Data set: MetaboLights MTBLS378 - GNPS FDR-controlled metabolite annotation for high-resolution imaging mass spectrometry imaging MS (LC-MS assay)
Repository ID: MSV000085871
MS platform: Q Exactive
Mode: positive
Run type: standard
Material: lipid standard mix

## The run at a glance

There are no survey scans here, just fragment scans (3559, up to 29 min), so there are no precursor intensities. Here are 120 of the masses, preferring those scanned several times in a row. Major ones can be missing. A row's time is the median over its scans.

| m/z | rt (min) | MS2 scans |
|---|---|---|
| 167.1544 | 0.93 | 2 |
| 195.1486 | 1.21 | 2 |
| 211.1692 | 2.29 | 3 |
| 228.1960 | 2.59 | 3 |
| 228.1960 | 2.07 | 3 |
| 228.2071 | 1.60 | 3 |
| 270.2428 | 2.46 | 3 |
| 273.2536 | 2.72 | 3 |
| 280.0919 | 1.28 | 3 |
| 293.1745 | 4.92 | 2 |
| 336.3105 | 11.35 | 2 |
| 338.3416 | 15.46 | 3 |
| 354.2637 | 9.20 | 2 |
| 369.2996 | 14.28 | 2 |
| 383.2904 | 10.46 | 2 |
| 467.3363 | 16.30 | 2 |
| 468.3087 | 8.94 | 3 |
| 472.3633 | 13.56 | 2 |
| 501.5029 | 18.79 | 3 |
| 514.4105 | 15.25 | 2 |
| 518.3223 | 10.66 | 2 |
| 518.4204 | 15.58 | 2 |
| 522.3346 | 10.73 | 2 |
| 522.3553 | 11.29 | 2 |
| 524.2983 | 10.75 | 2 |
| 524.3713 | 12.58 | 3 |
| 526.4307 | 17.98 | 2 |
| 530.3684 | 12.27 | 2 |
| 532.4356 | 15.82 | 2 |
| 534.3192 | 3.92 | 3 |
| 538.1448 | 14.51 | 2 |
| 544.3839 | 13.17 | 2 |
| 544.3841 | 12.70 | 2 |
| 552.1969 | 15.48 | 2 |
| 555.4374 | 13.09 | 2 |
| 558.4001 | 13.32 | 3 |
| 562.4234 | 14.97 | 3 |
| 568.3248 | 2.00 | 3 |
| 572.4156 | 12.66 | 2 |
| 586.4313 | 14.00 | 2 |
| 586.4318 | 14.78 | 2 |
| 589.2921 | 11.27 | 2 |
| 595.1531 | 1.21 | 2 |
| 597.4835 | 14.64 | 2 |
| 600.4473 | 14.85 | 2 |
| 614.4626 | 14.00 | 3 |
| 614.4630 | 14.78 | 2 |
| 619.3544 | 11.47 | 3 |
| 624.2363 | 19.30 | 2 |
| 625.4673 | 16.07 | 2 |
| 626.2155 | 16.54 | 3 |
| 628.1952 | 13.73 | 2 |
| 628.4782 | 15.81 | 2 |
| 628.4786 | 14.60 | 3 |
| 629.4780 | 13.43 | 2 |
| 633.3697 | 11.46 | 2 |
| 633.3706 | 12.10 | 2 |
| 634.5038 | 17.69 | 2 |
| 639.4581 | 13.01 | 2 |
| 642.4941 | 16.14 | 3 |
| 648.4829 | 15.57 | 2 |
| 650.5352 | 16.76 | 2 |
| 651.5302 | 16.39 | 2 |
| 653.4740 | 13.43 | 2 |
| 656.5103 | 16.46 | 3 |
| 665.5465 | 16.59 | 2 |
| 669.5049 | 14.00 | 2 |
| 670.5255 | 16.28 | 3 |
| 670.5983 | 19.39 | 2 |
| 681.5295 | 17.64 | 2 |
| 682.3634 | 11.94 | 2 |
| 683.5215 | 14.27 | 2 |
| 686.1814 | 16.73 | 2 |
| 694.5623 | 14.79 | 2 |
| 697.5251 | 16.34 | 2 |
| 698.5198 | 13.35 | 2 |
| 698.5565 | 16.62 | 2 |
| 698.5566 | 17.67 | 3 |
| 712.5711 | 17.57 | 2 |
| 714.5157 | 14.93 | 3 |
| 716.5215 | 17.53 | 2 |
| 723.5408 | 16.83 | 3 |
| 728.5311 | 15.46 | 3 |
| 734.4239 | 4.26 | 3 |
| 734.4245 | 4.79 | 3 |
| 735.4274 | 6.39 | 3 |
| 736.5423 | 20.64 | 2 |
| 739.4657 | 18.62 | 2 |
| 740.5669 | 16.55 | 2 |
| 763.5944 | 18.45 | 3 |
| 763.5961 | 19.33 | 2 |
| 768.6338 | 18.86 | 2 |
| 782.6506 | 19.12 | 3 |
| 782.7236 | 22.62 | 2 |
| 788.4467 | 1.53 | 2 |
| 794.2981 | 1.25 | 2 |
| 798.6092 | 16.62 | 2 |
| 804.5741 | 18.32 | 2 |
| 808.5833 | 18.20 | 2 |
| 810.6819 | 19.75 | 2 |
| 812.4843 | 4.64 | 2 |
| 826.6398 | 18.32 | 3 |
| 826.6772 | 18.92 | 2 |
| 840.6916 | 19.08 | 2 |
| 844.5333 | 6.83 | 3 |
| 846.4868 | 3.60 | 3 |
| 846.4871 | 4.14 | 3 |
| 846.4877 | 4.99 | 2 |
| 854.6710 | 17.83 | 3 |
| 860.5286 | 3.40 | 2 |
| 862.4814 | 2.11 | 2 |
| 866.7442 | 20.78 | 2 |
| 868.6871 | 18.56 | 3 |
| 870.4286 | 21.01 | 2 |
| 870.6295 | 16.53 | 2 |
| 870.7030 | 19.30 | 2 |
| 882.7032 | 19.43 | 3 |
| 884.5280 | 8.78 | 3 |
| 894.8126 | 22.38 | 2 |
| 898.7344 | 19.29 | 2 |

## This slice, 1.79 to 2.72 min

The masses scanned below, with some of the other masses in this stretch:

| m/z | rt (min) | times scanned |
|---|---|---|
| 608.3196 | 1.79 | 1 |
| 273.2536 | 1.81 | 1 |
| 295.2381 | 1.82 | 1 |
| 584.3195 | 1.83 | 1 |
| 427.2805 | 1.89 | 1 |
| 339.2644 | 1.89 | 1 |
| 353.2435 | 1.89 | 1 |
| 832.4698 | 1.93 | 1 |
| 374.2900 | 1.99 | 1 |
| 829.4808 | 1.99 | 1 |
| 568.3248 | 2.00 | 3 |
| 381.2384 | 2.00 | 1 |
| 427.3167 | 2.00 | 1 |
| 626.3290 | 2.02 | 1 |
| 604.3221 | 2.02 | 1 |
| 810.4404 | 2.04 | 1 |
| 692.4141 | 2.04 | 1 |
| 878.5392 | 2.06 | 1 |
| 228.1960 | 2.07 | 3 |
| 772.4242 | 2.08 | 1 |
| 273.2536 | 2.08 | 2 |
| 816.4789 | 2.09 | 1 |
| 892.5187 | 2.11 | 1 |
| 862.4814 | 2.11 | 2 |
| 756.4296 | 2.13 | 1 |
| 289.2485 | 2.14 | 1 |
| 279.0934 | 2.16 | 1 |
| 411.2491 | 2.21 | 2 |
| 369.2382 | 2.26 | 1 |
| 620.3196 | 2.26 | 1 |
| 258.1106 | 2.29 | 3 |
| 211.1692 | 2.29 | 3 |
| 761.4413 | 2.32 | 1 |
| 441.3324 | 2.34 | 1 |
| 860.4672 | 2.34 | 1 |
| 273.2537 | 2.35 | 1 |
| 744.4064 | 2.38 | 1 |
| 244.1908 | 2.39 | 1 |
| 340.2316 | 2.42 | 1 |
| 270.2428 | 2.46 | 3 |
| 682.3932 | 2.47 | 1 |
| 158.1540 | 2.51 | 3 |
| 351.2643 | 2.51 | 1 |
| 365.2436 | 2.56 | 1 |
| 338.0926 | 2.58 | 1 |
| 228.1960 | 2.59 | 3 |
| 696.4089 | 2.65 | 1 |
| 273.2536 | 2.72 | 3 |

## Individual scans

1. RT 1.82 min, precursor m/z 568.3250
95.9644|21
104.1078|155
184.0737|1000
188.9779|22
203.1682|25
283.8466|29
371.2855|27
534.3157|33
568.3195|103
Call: Ion C26H51NO10P+, likely [M+H]+ of C26H50NO10P; structure open. (p = 0.77). Likely class: Glycerophospholipids.
Fragment ions:
- m/z 104.1078 C5H14NO+
- m/z 568.3195 precursor
Chance of each structure for C26H50NO10P [M+H]+:
- CCCCCC(C=CC=CCCCCCCCC(=O)OC(COO)COP(=O)([O-])OCC[N+](C)(C)C)OO (in silico): 0.04
- CCCCCC=CC=CC(CCCCCCCC(=O)OC(COO)COP(=O)([O-])OCC[N+](C)(C)C)OO (in silico): 0.04
- CCCCCC(C=CC=CCCCCCCCC(=O)OCC(COP(=O)([O-])OCC[N+](C)(C)C)OO)OO (in silico): 0.03
- none of these: 0.89

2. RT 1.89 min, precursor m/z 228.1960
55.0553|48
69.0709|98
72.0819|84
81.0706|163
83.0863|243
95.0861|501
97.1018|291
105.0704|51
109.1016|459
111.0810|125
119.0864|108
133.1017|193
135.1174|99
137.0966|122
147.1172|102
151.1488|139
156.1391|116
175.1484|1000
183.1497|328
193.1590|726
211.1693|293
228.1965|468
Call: Ion formula C13H26NO2+; adduct and structure open. (p = 1.00).
Fragment ions:
- m/z 55.0553 C4H7+
- m/z 69.0709 C5H9+
- m/z 72.0819 C4H10N+
- m/z 81.0706 C6H9+
- m/z 83.0863 C6H11+
- m/z 95.0861 C7H11+
- m/z 97.1018 C7H13+
- m/z 105.0704 C8H9+
- m/z 109.1016 C8H13+
- m/z 111.0810 C7H11O+
- m/z 119.0864 C9H11+
- m/z 133.1017 C10H13+
- m/z 135.1174 C10H15+
- m/z 147.1172 C11H15+
- m/z 151.1488 C11H19+ loss of C2H7NO2
- m/z 156.1391 C9H18NO+ loss of C4H8O
- m/z 175.1484 C13H19+ loss of 2 H2O + NH3
- m/z 193.1590 C13H21O+ loss of H2O + NH3
- m/z 211.1693 C13H23O2+ loss of NH3
- m/z 228.1965 precursor

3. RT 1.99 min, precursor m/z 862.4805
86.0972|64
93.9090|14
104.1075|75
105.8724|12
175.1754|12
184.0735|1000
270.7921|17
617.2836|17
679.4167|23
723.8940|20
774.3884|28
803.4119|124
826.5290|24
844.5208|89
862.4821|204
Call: Low-mass fragments fit 104.1075 C5H14NO+, 86.0972 C5H12N+. Formula: undetermined. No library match.

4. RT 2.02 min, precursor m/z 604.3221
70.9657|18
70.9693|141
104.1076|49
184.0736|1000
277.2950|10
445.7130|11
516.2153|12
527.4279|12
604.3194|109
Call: Best ion formula, uncertain: C29H51NO10P+. A better scan would help confirm this. (p = 0.50).
Fragment ions:
- m/z 104.1076 C5H14NO+
- m/z 604.3194 precursor

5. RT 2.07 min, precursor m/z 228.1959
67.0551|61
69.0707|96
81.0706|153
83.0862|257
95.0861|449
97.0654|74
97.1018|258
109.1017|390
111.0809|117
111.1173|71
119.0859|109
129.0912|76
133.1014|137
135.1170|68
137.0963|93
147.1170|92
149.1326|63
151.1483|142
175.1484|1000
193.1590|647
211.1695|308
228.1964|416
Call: Ion formula C13H26NO2+; adduct and structure open. (p = 1.00). Likely class: Fatty Acyls.
Fragment ions:
- m/z 67.0551 C5H7+
- m/z 69.0707 C5H9+
- m/z 81.0706 C6H9+
- m/z 83.0862 C6H11+
- m/z 95.0861 C7H11+
- m/z 97.0654 C6H9O+
- m/z 97.1018 C7H13+
- m/z 109.1017 C8H13+
- m/z 111.0809 C7H11O+
- m/z 111.1173 C8H15+
- m/z 119.0859 C9H11+
- m/z 129.0912 C7H13O2+ loss of C6H13N
- m/z 133.1014 C10H13+
- m/z 135.1170 C10H15+
- m/z 147.1170 C11H15+
- m/z 149.1326 C11H17+
- m/z 151.1483 C11H19+ loss of C2H7NO2
- m/z 175.1484 C13H19+ loss of 2 H2O + NH3
- m/z 193.1590 C13H21O+ loss of H2O + NH3
- m/z 211.1695 C13H23O2+ loss of NH3
- m/z 228.1964 precursor

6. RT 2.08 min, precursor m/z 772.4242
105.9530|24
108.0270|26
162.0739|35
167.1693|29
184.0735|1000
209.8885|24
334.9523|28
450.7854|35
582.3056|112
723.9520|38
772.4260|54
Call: [M]+ of C36H63N5O11P; a weak lead is CCCCCCCCCCCCCCCC(=O)OCC(COP(=O)(O)OCC[N+](C)(C)C)OC(=O)CCCCCNc1ccc([N+](=O)[O-])c2nonc12 or something close to it. (p = 0.53)

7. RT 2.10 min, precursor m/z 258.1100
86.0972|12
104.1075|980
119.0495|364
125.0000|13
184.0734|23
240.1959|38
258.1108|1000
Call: Ion formula C8H21NO6P+; adduct and structure open. (p = 0.98).
Fragment ions:
- m/z 104.1075 C5H14NO+
- m/z 119.0495 C8H7O+
- m/z 258.1108 precursor

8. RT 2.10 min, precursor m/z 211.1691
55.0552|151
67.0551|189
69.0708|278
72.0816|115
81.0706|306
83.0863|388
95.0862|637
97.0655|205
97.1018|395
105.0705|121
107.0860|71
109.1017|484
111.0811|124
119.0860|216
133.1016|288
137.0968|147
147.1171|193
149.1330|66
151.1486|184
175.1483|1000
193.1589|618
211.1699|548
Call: Ion formula C13H23O2+; adduct and structure open. (p = 1.00).
Fragment ions:
- m/z 55.0552 C4H7+
- m/z 67.0551 C5H7+
- m/z 69.0708 C5H9+
- m/z 81.0706 C6H9+
- m/z 83.0863 C6H11+
- m/z 95.0862 C7H11+
- m/z 97.0655 C6H9O+
- m/z 97.1018 C7H13+
- m/z 105.0705 C8H9+
- m/z 107.0860 C8H11+
- m/z 109.1017 C8H13+
- m/z 111.0811 C7H11O+
- m/z 133.1016 C10H13+
- m/z 137.0968 C9H13O+ loss of C4H10O
- m/z 147.1171 C11H15+
- m/z 149.1330 C11H17+ loss of C2H6O2
- m/z 151.1486 C11H19+ loss of C2H4O2
- m/z 175.1483 C13H19+ loss of 2 H2O
- m/z 193.1589 C13H21O+ loss of H2O
- m/z 211.1699 precursor

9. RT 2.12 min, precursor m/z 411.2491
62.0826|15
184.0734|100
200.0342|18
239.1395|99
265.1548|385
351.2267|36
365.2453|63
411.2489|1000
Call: Ion formula C21H35N2O6+; adduct and structure open. (p = 0.98).
Fragment ions:
- m/z 200.0342 C11H6NO3+
- m/z 239.1395 C12H19N2O3+
- m/z 265.1548 C14H21N2O3+
- m/z 365.2453 C20H33N2O4+ loss of CH2O2
- m/z 411.2489 precursor

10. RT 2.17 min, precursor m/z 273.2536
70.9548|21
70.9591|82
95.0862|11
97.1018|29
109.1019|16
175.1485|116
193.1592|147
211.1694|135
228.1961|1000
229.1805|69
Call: Precursor loses C2H7N to 228.1961. Tentative formulas, best first: C15H33N2O2+, score 0.20. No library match.

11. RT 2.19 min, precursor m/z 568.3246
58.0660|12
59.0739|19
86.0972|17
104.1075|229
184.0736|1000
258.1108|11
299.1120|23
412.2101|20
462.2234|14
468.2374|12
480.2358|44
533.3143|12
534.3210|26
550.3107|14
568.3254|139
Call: Tentatively the lipid PC 18:1;O2 (C26H50NO10P, [M+H]+). (p = 0.81).
Fragment ions:
- m/z 104.1075 C5H14NO+
- m/z 480.2358 C21H39NO9P+ loss of C5H12O
- m/z 568.3254 precursor

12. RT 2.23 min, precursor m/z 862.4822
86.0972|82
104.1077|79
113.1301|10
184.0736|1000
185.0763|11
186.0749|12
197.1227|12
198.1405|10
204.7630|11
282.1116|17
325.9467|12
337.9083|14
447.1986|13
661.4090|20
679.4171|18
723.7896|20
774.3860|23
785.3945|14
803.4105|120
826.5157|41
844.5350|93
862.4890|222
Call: Precursor loses C3H9N to 803.4105. Low-mass fragments fit 104.1077 C5H14NO+, 86.0972 C5H12N+. Formula: undetermined. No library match.

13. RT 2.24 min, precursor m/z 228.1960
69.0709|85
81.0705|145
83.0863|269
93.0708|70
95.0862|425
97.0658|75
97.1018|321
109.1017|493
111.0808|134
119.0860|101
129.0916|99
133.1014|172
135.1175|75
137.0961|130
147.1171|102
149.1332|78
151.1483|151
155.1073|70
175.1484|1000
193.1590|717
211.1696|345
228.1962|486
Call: Ion formula C13H26NO2+; adduct and structure open. (p = 1.00). Likely class: Fatty Acyls.
Fragment ions:
- m/z 69.0709 C5H9+
- m/z 81.0705 C6H9+
- m/z 83.0863 C6H11+
- m/z 93.0708 C7H9+
- m/z 95.0862 C7H11+
- m/z 97.0658 C6H9O+
- m/z 97.1018 C7H13+
- m/z 109.1017 C8H13+
- m/z 111.0808 C7H11O+
- m/z 119.0860 C9H11+
- m/z 129.0916 C7H13O2+ loss of C6H13N
- m/z 133.1014 C10H13+
- m/z 135.1175 C10H15+
- m/z 147.1171 C11H15+
- m/z 149.1332 C11H17+
- m/z 151.1483 C11H19+ loss of C2H7NO2
- m/z 155.1073 C9H15O2+ loss of C4H11N
- m/z 175.1484 C13H19+ loss of 2 H2O + NH3
- m/z 193.1590 C13H21O+ loss of H2O + NH3
- m/z 211.1696 C13H23O2+ loss of NH3
- m/z 228.1962 precursor

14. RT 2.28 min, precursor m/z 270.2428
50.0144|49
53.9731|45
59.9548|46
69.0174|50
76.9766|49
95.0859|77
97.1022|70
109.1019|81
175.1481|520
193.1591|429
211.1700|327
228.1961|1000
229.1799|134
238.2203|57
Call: Ion formula C16H32NO2+; adduct and structure open. (p = 0.99).
Fragment ions:
- m/z 95.0859 C7H11+
- m/z 97.1022 C7H13+
- m/z 109.1019 C8H13+
- m/z 175.1481 C13H19+
- m/z 193.1591 C13H21O+
- m/z 211.1700 C13H23O2+ loss of C3H9N
- m/z 228.1961 C13H26NO2+ loss of C3H6

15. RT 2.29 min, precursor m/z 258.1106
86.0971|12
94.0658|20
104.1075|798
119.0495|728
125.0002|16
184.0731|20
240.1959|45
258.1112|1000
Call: Ion formula C8H21NO6P+; adduct and structure open. (p = 0.98). Likely class: Glycerophospholipids.
Fragment ions:
- m/z 104.1075 C5H14NO+
- m/z 119.0495 C8H7O+
- m/z 258.1112 precursor

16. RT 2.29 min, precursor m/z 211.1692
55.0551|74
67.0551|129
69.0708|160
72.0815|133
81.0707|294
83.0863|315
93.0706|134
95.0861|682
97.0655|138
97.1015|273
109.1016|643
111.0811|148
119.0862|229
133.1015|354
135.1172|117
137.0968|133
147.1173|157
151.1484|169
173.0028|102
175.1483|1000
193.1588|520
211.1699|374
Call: Ion formula C13H23O2+; adduct and structure open. (p = 1.00).
Fragment ions:
- m/z 55.0551 C4H7+
- m/z 67.0551 C5H7+
- m/z 69.0708 C5H9+
- m/z 81.0707 C6H9+
- m/z 83.0863 C6H11+
- m/z 93.0706 C7H9+
- m/z 95.0861 C7H11+
- m/z 97.0655 C6H9O+
- m/z 97.1015 C7H13+
- m/z 109.1016 C8H13+
- m/z 111.0811 C7H11O+
- m/z 133.1015 C10H13+
- m/z 135.1172 C10H15+ loss of C3H8O2
- m/z 137.0968 C9H13O+ loss of C4H10O
- m/z 147.1173 C11H15+
- m/z 151.1484 C11H19+ loss of C2H4O2
- m/z 175.1483 C13H19+ loss of 2 H2O
- m/z 193.1588 C13H21O+ loss of H2O
- m/z 211.1699 precursor

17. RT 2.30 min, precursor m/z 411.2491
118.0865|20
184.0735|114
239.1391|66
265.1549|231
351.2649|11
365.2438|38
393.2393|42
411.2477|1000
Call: Ion C21H35N2O6+; neutral C21H34N2O6, RDBE 6; structure open.
Fragment ions:
- m/z 118.0865 C5H12NO2+
- m/z 239.1391 C12H19N2O3+
- m/z 265.1549 C14H21N2O3+
- m/z 365.2438 C20H33N2O4+ loss of CH2O2
- m/z 393.2393 C21H33N2O5+ loss of H2O
- m/z 411.2477 precursor

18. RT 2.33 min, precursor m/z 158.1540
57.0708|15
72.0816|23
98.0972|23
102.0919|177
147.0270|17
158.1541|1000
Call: Ion C9H20NO+, likely [M+H]+ of C9H19NO; structure open. (p = 0.90).
Fragment ions:
- m/z 57.0708 C4H9+
- m/z 72.0816 C4H10N+ loss of C5H10O
- m/z 98.0972 C6H12N+ loss of C3H8O
- m/z 102.0919 C5H12NO+ loss of C4H8
- m/z 158.1541 precursor
Chance of each structure for C9H19NO [M+H]+:
- N,N-dibutylformamide, CCCCN(C=O)CCCC: 0.37
- none of these: 0.63

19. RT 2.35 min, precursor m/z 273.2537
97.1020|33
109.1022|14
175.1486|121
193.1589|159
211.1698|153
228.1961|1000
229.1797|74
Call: Precursor loses C2H7N to 228.1961. Tentative formulas, best first: C15H33N2O2+, score 0.22. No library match.

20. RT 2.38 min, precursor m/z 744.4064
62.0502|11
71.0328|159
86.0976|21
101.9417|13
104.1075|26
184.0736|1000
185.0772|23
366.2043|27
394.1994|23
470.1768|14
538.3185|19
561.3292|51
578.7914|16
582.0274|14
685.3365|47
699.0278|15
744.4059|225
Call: Tentative formulas, best first: C39H58N3O11+, score 0.10. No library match.

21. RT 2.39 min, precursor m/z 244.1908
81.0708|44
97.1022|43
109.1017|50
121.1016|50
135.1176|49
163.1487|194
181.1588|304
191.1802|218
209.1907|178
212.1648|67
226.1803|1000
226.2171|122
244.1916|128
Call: Ion C13H26NO3+, likely [M+H]+ of C13H25NO3; structure open. (p = 0.71).
Fragment ions:
- m/z 81.0708 C6H9+
- m/z 97.1022 C7H13+
- m/z 109.1017 C8H13+
- m/z 121.1016 C9H13+
- m/z 135.1176 C10H15+
- m/z 163.1487 C12H19+
- m/z 181.1588 C12H21O+ loss of CH5NO2
- m/z 212.1648 C12H22NO2+ loss of CH4O
- m/z 226.1803 C13H24NO2+ loss of H2O
- m/z 244.1916 precursor
Chance of each structure for C13H25NO3 [M+H]+:
- N-Undecanoylglycine, CCCCCCCCCCC(=O)NCC(=O)O: 0.21
- CN(C)C(=O)CCCCCCCCCC(=O)O (in silico): 0.06
- 12-(methylamino)-12-oxododecanoic acid, CNC(=O)CCCCCCCCCCC(=O)O: 0.03
- none of these: 0.70

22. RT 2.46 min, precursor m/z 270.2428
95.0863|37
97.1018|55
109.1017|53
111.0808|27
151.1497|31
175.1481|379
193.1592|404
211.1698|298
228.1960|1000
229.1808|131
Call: Ion formula C16H32NO2+; adduct and structure open. (p = 0.99).
Fragment ions:
- m/z 97.1018 C7H13+
- m/z 109.1017 C8H13+
- m/z 175.1481 C13H19+
- m/z 193.1592 C13H21O+
- m/z 211.1698 C13H23O2+ loss of C3H9N
- m/z 228.1960 C13H26NO2+ loss of C3H6

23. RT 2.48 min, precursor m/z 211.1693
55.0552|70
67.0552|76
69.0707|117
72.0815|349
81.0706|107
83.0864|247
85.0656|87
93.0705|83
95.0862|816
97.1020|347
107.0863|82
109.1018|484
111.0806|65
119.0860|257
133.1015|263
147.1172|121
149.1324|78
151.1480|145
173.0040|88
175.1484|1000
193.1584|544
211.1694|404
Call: Ion formula C13H23O2+; adduct and structure open. (p = 0.99).
Fragment ions:
- m/z 55.0552 C4H7+
- m/z 67.0552 C5H7+
- m/z 69.0707 C5H9+
- m/z 81.0706 C6H9+
- m/z 83.0864 C6H11+
- m/z 85.0656 C5H9O+
- m/z 93.0705 C7H9+
- m/z 95.0862 C7H11+
- m/z 97.1020 C7H13+
- m/z 107.0863 C8H11+
- m/z 109.1018 C8H13+
- m/z 111.0806 C7H11O+
- m/z 133.1015 C10H13+
- m/z 147.1172 C11H15+
- m/z 149.1324 C11H17+ loss of C2H6O2
- m/z 151.1480 C11H19+ loss of C2H4O2
- m/z 175.1484 C13H19+ loss of 2 H2O
- m/z 193.1584 C13H21O+ loss of H2O
- m/z 211.1694 precursor

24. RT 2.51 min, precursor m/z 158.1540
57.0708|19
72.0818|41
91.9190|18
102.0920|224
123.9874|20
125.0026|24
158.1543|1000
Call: Ion C9H20NO+, likely [M+H]+ of C9H19NO; structure open. A better scan would help confirm this. (p = 0.92).
Fragment ions:
- m/z 57.0708 C4H9+
- m/z 72.0818 C4H10N+ loss of C5H10O
- m/z 102.0920 C5H12NO+ loss of C4H8
- m/z 158.1543 precursor
Chance of each structure for C9H19NO [M+H]+:
- N,N-dibutylformamide, CCCCN(C=O)CCCC: 0.13
- 3-methyl-N-(2-methylpropyl)butanamide, CC(C)CNC(=O)CC(C)C: 0.04
- none of these: 0.83

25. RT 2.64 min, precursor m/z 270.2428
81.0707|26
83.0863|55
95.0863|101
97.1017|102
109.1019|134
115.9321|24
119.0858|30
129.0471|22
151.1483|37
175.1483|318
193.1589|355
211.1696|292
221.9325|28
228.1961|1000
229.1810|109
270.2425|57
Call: Ion formula C16H32NO2+; adduct and structure open. (p = 0.99).
Fragment ions:
- m/z 83.0863 C6H11+
- m/z 95.0863 C7H11+
- m/z 97.1017 C7H13+
- m/z 109.1019 C8H13+
- m/z 175.1483 C13H19+
- m/z 193.1589 C13H21O+
- m/z 211.1696 C13H23O2+ loss of C3H9N
- m/z 228.1961 C13H26NO2+ loss of C3H6
- m/z 270.2425 precursor

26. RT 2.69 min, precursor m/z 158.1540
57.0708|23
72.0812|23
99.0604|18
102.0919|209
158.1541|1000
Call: Ion C9H20NO+, likely [M+H]+ of C9H19NO; structure open. (p = 0.91).
Fragment ions:
- m/z 57.0708 C4H9+
- m/z 72.0812 C4H10N+ loss of C5H10O
- m/z 102.0919 C5H12NO+ loss of C4H8
- m/z 158.1541 precursor
Chance of each structure for C9H19NO [M+H]+:
- N,N-dibutylformamide, CCCCN(C=O)CCCC: 0.37
- N-tert-butyl-2,2-dimethylpropanamide, CC(C)(C)NC(=O)C(C)(C)C: 0.06
- none of these: 0.57

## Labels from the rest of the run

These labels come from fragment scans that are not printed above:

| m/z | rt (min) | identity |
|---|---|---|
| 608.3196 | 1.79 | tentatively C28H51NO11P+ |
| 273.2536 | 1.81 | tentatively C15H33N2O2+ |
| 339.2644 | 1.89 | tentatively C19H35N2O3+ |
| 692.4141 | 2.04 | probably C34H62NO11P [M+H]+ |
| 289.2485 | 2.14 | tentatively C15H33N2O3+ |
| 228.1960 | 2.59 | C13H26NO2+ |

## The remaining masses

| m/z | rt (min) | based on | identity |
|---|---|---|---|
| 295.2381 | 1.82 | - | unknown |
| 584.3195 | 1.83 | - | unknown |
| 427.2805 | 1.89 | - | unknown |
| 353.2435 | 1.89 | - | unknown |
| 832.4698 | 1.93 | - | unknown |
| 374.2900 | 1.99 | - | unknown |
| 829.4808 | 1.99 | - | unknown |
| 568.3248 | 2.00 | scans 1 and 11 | tentatively PC 18:1;O2, C26H50NO10P [M+H]+ |
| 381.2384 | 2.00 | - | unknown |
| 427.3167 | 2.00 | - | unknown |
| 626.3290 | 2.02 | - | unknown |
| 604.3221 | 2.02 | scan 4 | tentatively C29H51NO10P+ |
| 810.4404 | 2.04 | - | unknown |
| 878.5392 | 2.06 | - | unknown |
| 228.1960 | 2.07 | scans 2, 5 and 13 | C13H26NO2+ |
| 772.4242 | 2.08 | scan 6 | tentatively CCCCCCCCCCCCCCCC(=O)OCC(COP(=O)(O)OCC[N+](C)(C)C)OC(=O)CCCCCNc1ccc([N+](=O)[O-])c2nonc12 or an isomer, C36H63N5O11P [M]+ |
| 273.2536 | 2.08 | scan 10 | unknown |
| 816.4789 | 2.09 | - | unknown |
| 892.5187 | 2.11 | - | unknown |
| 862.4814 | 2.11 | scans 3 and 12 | unknown |
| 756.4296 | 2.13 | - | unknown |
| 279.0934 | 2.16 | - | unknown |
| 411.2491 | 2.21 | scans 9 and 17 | C21H35N2O6+ |
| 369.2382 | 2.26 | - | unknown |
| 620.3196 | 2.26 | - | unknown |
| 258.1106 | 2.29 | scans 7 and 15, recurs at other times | C8H21NO6P+ (perhaps background, or a peak's tail) |
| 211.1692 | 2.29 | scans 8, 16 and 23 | C13H23O2+ |
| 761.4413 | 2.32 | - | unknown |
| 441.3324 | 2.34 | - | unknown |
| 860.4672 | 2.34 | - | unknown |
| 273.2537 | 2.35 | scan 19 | unknown |
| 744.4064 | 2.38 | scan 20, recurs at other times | unknown (perhaps background, or a peak's tail) |
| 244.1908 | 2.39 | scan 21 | probably C13H25NO3 [M+H]+ |
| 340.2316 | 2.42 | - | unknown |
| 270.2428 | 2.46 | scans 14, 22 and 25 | C16H32NO2+ |
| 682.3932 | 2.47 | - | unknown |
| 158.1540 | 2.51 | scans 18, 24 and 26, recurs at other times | probably C9H19NO [M+H]+ (perhaps background, or a peak's tail) |
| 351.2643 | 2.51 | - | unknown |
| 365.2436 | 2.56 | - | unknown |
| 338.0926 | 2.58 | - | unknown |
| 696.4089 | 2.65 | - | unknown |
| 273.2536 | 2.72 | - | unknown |